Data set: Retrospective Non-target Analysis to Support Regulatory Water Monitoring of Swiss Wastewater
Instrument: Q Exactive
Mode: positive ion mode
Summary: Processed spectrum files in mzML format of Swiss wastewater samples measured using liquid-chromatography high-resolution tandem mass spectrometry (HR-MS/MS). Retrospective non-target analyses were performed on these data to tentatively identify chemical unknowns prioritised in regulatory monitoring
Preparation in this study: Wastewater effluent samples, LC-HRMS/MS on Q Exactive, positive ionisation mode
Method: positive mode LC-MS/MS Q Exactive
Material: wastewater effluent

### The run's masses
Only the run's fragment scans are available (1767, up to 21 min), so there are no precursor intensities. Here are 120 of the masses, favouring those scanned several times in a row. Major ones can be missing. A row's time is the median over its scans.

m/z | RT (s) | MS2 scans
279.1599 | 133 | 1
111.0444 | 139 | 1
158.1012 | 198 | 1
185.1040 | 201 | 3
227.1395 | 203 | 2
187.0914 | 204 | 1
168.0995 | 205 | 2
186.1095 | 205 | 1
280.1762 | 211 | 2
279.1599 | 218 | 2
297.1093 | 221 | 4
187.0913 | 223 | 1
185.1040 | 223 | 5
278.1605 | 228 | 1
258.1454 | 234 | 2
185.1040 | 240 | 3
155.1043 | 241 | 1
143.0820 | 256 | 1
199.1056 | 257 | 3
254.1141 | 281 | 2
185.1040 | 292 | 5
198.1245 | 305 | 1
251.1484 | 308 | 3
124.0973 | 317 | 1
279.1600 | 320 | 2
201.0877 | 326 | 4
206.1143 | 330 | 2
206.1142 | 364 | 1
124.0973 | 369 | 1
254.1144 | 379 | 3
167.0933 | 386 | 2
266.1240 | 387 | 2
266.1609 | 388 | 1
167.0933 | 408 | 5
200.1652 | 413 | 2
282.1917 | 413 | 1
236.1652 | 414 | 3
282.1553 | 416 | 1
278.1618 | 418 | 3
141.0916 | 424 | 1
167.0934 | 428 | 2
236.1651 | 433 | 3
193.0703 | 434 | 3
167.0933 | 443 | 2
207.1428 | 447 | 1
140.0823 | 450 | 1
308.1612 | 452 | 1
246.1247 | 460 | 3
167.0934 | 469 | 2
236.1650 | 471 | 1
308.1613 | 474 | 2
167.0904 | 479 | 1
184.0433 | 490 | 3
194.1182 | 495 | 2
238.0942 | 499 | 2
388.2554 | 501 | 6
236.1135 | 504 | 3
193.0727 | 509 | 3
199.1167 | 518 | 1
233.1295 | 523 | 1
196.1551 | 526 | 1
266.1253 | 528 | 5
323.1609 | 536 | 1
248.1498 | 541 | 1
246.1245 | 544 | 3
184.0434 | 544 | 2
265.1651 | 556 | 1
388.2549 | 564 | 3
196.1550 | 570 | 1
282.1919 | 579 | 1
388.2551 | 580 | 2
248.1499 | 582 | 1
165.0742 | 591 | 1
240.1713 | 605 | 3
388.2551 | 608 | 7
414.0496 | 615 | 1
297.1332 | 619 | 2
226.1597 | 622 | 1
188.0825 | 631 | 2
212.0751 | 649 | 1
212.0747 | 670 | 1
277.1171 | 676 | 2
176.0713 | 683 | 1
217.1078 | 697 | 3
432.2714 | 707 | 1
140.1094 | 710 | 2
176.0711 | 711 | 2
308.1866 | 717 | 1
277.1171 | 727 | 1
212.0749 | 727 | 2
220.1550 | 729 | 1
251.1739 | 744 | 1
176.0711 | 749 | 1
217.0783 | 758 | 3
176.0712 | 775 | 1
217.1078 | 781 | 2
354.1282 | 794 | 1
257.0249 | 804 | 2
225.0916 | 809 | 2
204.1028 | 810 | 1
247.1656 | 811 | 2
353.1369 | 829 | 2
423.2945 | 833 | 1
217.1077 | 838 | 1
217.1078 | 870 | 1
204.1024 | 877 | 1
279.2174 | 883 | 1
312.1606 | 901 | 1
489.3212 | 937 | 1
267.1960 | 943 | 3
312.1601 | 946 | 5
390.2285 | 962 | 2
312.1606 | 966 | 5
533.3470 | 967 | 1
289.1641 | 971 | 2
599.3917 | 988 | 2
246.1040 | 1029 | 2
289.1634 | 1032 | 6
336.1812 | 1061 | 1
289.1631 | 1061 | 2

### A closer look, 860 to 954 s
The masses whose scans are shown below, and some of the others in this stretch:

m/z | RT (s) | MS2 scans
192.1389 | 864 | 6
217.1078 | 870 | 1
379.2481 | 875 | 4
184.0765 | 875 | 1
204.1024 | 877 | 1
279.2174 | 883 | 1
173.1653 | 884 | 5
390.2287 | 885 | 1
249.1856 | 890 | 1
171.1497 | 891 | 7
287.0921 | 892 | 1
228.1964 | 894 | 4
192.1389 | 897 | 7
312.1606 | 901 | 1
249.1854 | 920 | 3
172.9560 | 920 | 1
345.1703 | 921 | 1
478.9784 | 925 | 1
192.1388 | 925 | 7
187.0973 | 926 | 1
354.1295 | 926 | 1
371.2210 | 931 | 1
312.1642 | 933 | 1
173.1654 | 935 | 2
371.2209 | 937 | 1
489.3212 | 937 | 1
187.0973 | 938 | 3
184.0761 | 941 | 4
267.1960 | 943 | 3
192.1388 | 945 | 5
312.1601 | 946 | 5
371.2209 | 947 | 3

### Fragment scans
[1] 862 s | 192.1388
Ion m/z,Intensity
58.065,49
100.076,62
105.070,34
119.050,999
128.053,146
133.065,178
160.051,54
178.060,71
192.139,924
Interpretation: The ion is C12H18NO+.
Assigned peaks: 58.065 C3H8N+; 100.076 C5H10NO+ loss of C7H8; 119.050 C8H7O+ loss of C4H11N; 133.065 C9H9O+ loss of C3H9N; 192.139 C12H18NO+ (precursor)

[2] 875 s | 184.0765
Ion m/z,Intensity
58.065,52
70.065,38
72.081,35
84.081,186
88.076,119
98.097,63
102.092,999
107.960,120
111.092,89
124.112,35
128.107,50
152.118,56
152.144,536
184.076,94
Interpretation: Low-mass fragments fit 111.092 C6H11N2+, 88.076 C4H10NO+, 58.065 C3H8N+.

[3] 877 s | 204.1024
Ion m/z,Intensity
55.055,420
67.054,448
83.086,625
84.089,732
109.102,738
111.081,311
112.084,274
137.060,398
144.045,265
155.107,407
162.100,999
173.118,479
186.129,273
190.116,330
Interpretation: Ion formula probably C12H14NO2+. Another ion of the same compound would help confirm this.

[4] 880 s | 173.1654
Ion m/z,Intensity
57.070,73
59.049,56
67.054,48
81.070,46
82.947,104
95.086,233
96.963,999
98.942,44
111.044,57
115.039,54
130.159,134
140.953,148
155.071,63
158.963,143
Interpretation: C9H21N2O+; most likely C9H20N2O as [M+H]+. No structure assigned.

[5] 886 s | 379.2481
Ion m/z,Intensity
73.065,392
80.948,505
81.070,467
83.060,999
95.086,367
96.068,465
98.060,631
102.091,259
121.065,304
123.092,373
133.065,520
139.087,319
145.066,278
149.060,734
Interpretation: Low-mass fragments fit 139.087 C7H11N2O+, 123.092 C7H11N2+, 121.065 C8H9O+, 102.091 C5H12NO+, 98.060 C5H8NO+, 95.086 C7H11+, 83.060 C4H7N2+, 81.070 C6H9+, 73.065 C4H9O+.

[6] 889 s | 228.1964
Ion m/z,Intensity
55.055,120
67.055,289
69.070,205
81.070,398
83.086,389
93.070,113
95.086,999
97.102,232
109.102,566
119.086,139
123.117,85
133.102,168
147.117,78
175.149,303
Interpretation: The ion is C13H26NO2+.
Assigned peaks: 55.055 C4H7+; 67.055 C5H7+; 69.070 C5H9+; 81.070 C6H9+; 83.086 C6H11+; 93.070 C7H9+; 95.086 C7H11+; 97.102 C7H13+; 109.102 C8H13+; 119.086 C9H11+; 123.117 C9H15+; 133.102 C10H13+; 147.117 C11H15+; 175.149 C13H19+ loss of 2 H2O + NH3

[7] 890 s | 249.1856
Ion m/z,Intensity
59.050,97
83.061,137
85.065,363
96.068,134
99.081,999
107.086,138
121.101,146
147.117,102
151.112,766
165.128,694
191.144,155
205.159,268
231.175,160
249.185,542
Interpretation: C16H25O2+; most likely C16H24O2 as [M+H]+. No structure assigned.
Assigned peaks: 59.050 C3H7O+; 85.065 C5H9O+; 99.081 C6H11O+; 107.086 C8H11+; 121.101 C9H13+; 147.117 C11H15+; 151.112 C10H15O+ loss of C6H10O; 165.128 C11H17O+ loss of C5H8O; 191.144 C13H19O+ loss of C3H6O; 205.159 C14H21O+ loss of C2H4O; 231.175 C16H23O+ loss of H2O; 249.185 C16H25O2+ (precursor)

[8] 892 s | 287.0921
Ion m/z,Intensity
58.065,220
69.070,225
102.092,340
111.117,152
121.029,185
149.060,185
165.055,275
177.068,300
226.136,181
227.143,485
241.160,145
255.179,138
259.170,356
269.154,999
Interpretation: Low-mass fragments fit 102.092 C5H12NO+, 69.070 C5H9+, 58.065 C3H8N+.

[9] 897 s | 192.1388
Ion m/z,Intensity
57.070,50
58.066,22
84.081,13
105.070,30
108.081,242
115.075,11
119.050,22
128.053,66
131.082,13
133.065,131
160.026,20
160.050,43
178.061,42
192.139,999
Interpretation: C12H18NO+; most likely C12H17NO as [M+H]+. No structure assigned.
Assigned peaks: 57.070 C4H9+; 58.066 C3H8N+; 84.081 C5H10N+; 105.070 C8H9+ loss of C4H9NO; 108.081 C7H10N+ loss of C5H8O; 119.050 C8H7O+ loss of C4H11N; 133.065 C9H9O+ loss of C3H9N; 192.139 C12H18NO+ (precursor)

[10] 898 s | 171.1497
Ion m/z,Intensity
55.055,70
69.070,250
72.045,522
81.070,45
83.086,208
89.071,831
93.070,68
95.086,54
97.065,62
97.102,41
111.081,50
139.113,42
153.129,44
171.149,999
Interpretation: [M+H]+ of C9H18N2O; best candidate, uncertain: 3-Cyclohexyl-1,1-dimethylurea, CN(C)C(=O)NC1CCCCC1.
Assigned peaks: 55.055 C4H7+; 69.070 C5H9+; 72.045 C3H6NO+ loss of C6H13N; 81.070 C6H9+ loss of C3H10N2O; 83.086 C6H11+ loss of C3H8N2O; 89.071 C3H9N2O+ loss of C6H10; 93.070 C7H9+; 95.086 C7H11+ loss of C2H8N2O; 97.065 C6H9O+ loss of C3H10N2; 97.102 C7H13+ loss of C2H6N2O; 111.081 C7H11O+ loss of C2H8N2; 171.149 C9H19N2O+ (precursor)
Possible structures for C9H18N2O [M+H]+ (probability): 60% 3-Cyclohexyl-1,1-dimethylurea, CN(C)C(=O)NC1CCCCC1; 40% none of these

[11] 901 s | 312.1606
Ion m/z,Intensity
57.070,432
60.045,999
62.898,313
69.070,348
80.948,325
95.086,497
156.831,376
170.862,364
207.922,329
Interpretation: Ion formula probably C19H22NO3+.
Assigned peaks: 57.070 C4H9+; 60.045 C2H6NO+; 69.070 C5H9+; 95.086 C7H11+

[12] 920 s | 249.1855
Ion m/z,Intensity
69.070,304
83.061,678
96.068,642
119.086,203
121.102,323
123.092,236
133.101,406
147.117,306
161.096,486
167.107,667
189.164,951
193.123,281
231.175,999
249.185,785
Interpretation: C16H25O2+; most likely C16H24O2 as [M+H]+. No structure assigned.
Assigned peaks: 69.070 C5H9+; 119.086 C9H11+; 121.102 C9H13+; 133.101 C10H13+; 147.117 C11H15+; 161.096 C11H13O+ loss of C5H12O; 167.107 C10H15O2+ loss of C6H10; 189.164 C14H21+ loss of C2H4O2; 193.123 C12H17O2+ loss of C4H8; 231.175 C16H23O+ loss of H2O; 249.185 C16H25O2+ (precursor)

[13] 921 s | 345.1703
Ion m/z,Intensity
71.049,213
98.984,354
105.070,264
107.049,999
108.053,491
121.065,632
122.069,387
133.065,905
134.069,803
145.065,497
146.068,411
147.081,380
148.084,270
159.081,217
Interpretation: C20H25O5+; most likely C20H24O5 as [M+H]+. No structure assigned.
Assigned peaks: 71.049 C4H7O+; 105.070 C8H9+; 107.049 C7H7O+; 121.065 C8H9O+; 133.065 C9H9O+; 145.065 C10H9O+; 147.081 C10H11O+; 159.081 C11H11O+

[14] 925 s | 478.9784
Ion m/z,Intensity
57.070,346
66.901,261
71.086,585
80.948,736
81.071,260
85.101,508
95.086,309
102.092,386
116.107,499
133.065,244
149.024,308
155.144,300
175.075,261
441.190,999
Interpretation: Low-mass fragments fit 116.107 C6H14NO+, 102.092 C5H12NO+, 95.086 C7H11+, 85.101 C6H13+, 71.086 C5H11+, 57.070 C4H9+.

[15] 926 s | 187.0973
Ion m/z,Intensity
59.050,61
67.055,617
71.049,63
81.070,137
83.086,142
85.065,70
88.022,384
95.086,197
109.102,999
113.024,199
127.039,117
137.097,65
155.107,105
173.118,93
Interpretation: C9H15O4+; most likely C9H14O4 as [M+H]+. No structure assigned.
Assigned peaks: 59.050 C3H7O+; 67.055 C5H7+; 71.049 C4H7O+; 81.070 C6H9+; 83.086 C6H11+; 85.065 C5H9O+; 95.086 C7H11+ loss of C2H4O4; 109.102 C8H13+ loss of CH2O4; 113.024 C5H5O3+ loss of C4H10O; 127.039 C6H7O3+ loss of C3H8O

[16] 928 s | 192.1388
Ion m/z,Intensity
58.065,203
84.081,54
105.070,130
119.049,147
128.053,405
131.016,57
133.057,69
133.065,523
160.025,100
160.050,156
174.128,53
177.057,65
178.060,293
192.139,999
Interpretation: The ion is C12H18NO+.

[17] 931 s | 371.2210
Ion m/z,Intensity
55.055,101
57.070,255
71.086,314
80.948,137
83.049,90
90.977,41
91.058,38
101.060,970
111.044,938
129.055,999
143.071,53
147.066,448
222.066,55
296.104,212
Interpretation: Formula candidates: C16H36O7P+ 0.17. Low-mass fragments fit 147.066 C6H11O4+, 143.071 C7H11O3+, 129.055 C6H9O3+, 111.044 C6H7O2+, 101.060 C5H9O2+, 83.049 C5H7O+, 71.086 C5H11+, 57.070 C4H9+, 55.055 C4H7+.

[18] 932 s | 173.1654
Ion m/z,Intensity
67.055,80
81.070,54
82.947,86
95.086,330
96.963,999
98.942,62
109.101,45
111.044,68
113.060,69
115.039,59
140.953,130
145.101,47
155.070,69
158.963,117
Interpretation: C9H21N2O+; most likely C9H20N2O as [M+H]+. No structure assigned.

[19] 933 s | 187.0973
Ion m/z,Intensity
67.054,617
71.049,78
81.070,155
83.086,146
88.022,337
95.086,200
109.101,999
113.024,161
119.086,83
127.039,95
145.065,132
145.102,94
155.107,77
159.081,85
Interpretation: C9H15O4+; most likely C9H14O4 as [M+H]+. No structure assigned.
Assigned peaks: 67.054 C5H7+; 71.049 C4H7O+; 81.070 C6H9+; 83.086 C6H11+; 95.086 C7H11+ loss of C2H4O4; 109.101 C8H13+ loss of CH2O4; 113.024 C5H5O3+ loss of C4H10O; 127.039 C6H7O3+ loss of C3H8O

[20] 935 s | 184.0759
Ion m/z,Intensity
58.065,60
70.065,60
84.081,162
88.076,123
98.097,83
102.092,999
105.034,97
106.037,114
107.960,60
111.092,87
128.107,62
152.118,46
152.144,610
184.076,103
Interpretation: Low-mass fragments fit 111.092 C6H11N2+, 105.034 C7H5O+, 88.076 C4H10NO+, 58.065 C3H8N+.

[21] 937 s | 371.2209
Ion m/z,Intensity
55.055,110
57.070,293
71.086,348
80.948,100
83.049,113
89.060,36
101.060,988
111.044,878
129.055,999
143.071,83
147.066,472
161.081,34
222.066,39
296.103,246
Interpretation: Formula candidates: C16H36O7P+ 0.25. Low-mass fragments fit 147.066 C6H11O4+, 143.071 C7H11O3+, 129.055 C6H9O3+, 111.044 C6H7O2+, 101.060 C5H9O2+, 83.049 C5H7O+, 71.086 C5H11+, 57.070 C4H9+, 55.055 C4H7+.

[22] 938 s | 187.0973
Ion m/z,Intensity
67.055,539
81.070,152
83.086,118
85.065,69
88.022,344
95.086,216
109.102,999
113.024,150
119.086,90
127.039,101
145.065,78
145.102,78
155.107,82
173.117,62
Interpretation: C9H15O4+; most likely C9H14O4 as [M+H]+. No structure assigned.
Assigned peaks: 67.055 C5H7+; 81.070 C6H9+; 83.086 C6H11+; 85.065 C5H9O+; 95.086 C7H11+ loss of C2H4O4; 109.102 C8H13+ loss of CH2O4; 113.024 C5H5O3+ loss of C4H10O; 127.039 C6H7O3+ loss of C3H8O

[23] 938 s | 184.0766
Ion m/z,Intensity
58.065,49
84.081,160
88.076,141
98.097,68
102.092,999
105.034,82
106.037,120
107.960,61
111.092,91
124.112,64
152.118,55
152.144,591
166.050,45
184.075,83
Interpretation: Low-mass fragments fit 111.092 C6H11N2+, 88.076 C4H10NO+.

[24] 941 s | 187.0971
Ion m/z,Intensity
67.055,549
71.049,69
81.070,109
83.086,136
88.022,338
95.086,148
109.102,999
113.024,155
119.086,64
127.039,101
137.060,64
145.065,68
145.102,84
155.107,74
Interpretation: C9H15O4+; most likely C9H14O4 as [M+H]+. No structure assigned.
Assigned peaks: 67.055 C5H7+; 71.049 C4H7O+; 81.070 C6H9+; 83.086 C6H11+; 95.086 C7H11+ loss of C2H4O4; 109.102 C8H13+ loss of CH2O4; 113.024 C5H5O3+ loss of C4H10O; 127.039 C6H7O3+ loss of C3H8O; 137.060 C8H9O2+

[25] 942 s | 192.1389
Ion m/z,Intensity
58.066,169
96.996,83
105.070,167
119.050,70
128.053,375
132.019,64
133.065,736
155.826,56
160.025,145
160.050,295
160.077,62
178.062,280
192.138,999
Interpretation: The ion is C12H18NO+.

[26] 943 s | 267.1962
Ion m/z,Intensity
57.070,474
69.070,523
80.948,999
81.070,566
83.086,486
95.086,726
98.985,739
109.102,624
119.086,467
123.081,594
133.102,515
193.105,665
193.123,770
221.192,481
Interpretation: Ion formula probably C16H27O3+.
Assigned peaks: 57.070 C4H9+; 69.070 C5H9+; 81.070 C6H9+; 83.086 C6H11+; 95.086 C7H11+; 109.102 C8H13+; 119.086 C9H11+; 123.081 C8H11O+; 133.102 C10H13+; 193.123 C12H17O2+ loss of C4H10O
Possible structures for C16H26O3 [M+H]+ (probability): 13% [(5Z)-3,6,10-trimethyl-2-oxoundeca-5,9-dien-3-yl] acetate, CC(=O)OC(C)(CC=C(C)CCC=C(C)C)C(C)=O; 7% CC(C)C1CCC2(C)CC(C=O)C(=O)C(C)(C)C2O1; 3% COC1CCC(C)=CCC(C)(C)C=CC(=O)C1CO; 77% none of these

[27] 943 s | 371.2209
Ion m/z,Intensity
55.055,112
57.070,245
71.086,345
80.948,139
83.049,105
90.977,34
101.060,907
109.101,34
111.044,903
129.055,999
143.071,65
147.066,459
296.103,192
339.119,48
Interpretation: Formula candidates: C16H36O7P+ 0.17. Low-mass fragments fit 147.066 C6H11O4+, 143.071 C7H11O3+, 129.055 C6H9O3+, 111.044 C6H7O2+, 101.060 C5H9O2+, 83.049 C5H7O+, 71.086 C5H11+, 57.070 C4H9+, 55.055 C4H7+.

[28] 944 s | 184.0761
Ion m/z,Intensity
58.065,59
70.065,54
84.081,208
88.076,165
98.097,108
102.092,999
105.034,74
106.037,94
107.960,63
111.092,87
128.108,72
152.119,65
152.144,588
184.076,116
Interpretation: Low-mass fragments fit 111.092 C6H11N2+, 88.076 C4H10NO+, 58.065 C3H8N+.

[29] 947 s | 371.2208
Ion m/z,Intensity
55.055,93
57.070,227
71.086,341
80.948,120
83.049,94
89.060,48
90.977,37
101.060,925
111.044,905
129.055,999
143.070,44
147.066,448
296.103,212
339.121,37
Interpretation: Formula candidates: C16H36O7P+ 0.27. Low-mass fragments fit 147.066 C6H11O4+, 129.055 C6H9O3+, 111.044 C6H7O2+, 101.060 C5H9O2+, 83.049 C5H7O+, 71.086 C5H11+, 57.070 C4H9+, 55.055 C4H7+.

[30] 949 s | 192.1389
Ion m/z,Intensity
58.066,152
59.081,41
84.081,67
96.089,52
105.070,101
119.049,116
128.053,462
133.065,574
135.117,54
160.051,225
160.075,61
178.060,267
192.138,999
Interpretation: The ion is C12H18NO+.

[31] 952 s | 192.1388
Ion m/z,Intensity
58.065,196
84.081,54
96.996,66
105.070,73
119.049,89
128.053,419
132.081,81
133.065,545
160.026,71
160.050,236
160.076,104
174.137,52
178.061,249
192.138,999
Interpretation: The ion is C12H18NO+.

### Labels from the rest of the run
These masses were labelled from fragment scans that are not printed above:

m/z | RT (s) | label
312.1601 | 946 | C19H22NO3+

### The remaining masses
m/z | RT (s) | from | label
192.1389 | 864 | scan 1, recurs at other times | C12H18NO+ (perhaps background, or a peak's tail)
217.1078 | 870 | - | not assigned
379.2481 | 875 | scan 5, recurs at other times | not assigned (perhaps background, or a peak's tail)
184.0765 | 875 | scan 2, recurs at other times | not assigned (perhaps background, or a peak's tail)
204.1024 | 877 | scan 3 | tentatively C12H14NO2+
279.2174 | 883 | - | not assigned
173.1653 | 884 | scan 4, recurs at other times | probably C9H20N2O [M+H]+ (perhaps background, or a peak's tail)
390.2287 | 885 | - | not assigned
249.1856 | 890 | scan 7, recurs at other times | probably C16H24O2 [M+H]+ (perhaps background, or a peak's tail)
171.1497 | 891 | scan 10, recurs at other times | tentatively 3-Cyclohexyl-1,1-dimethylurea, C9H18N2O [M+H]+ (perhaps background, or a peak's tail)
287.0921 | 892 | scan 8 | not assigned
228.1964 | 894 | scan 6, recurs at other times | C13H26NO2+ (perhaps background, or a peak's tail)
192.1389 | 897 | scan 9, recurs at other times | probably C12H17NO [M+H]+ (perhaps background, or a peak's tail)
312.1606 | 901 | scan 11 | tentatively C19H22NO3+
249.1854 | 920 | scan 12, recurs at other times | probably C16H24O2 [M+H]+ (perhaps background, or a peak's tail)
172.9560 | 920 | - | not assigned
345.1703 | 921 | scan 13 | probably C20H24O5 [M+H]+
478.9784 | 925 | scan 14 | not assigned
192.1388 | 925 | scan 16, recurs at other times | probably C12H18NO+ (perhaps background, or a peak's tail)
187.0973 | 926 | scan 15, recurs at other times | probably C9H14O4 [M+H]+ (perhaps background, or a peak's tail)
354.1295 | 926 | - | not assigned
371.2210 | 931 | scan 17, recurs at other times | not assigned (perhaps background, or a peak's tail)
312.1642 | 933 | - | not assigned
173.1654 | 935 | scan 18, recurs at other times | probably C9H20N2O [M+H]+ (perhaps background, or a peak's tail)
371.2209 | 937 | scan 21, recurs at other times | not assigned (perhaps background, or a peak's tail)
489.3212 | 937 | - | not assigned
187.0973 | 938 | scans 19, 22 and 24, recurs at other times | probably C9H14O4 [M+H]+ (perhaps background, or a peak's tail)
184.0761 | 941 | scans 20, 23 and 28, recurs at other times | not assigned (perhaps background, or a peak's tail)
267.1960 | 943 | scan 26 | tentatively C16H27O3+
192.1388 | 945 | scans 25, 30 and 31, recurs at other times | probably C12H18NO+ (perhaps background, or a peak's tail)
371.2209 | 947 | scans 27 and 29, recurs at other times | not assigned (perhaps background, or a peak's tail)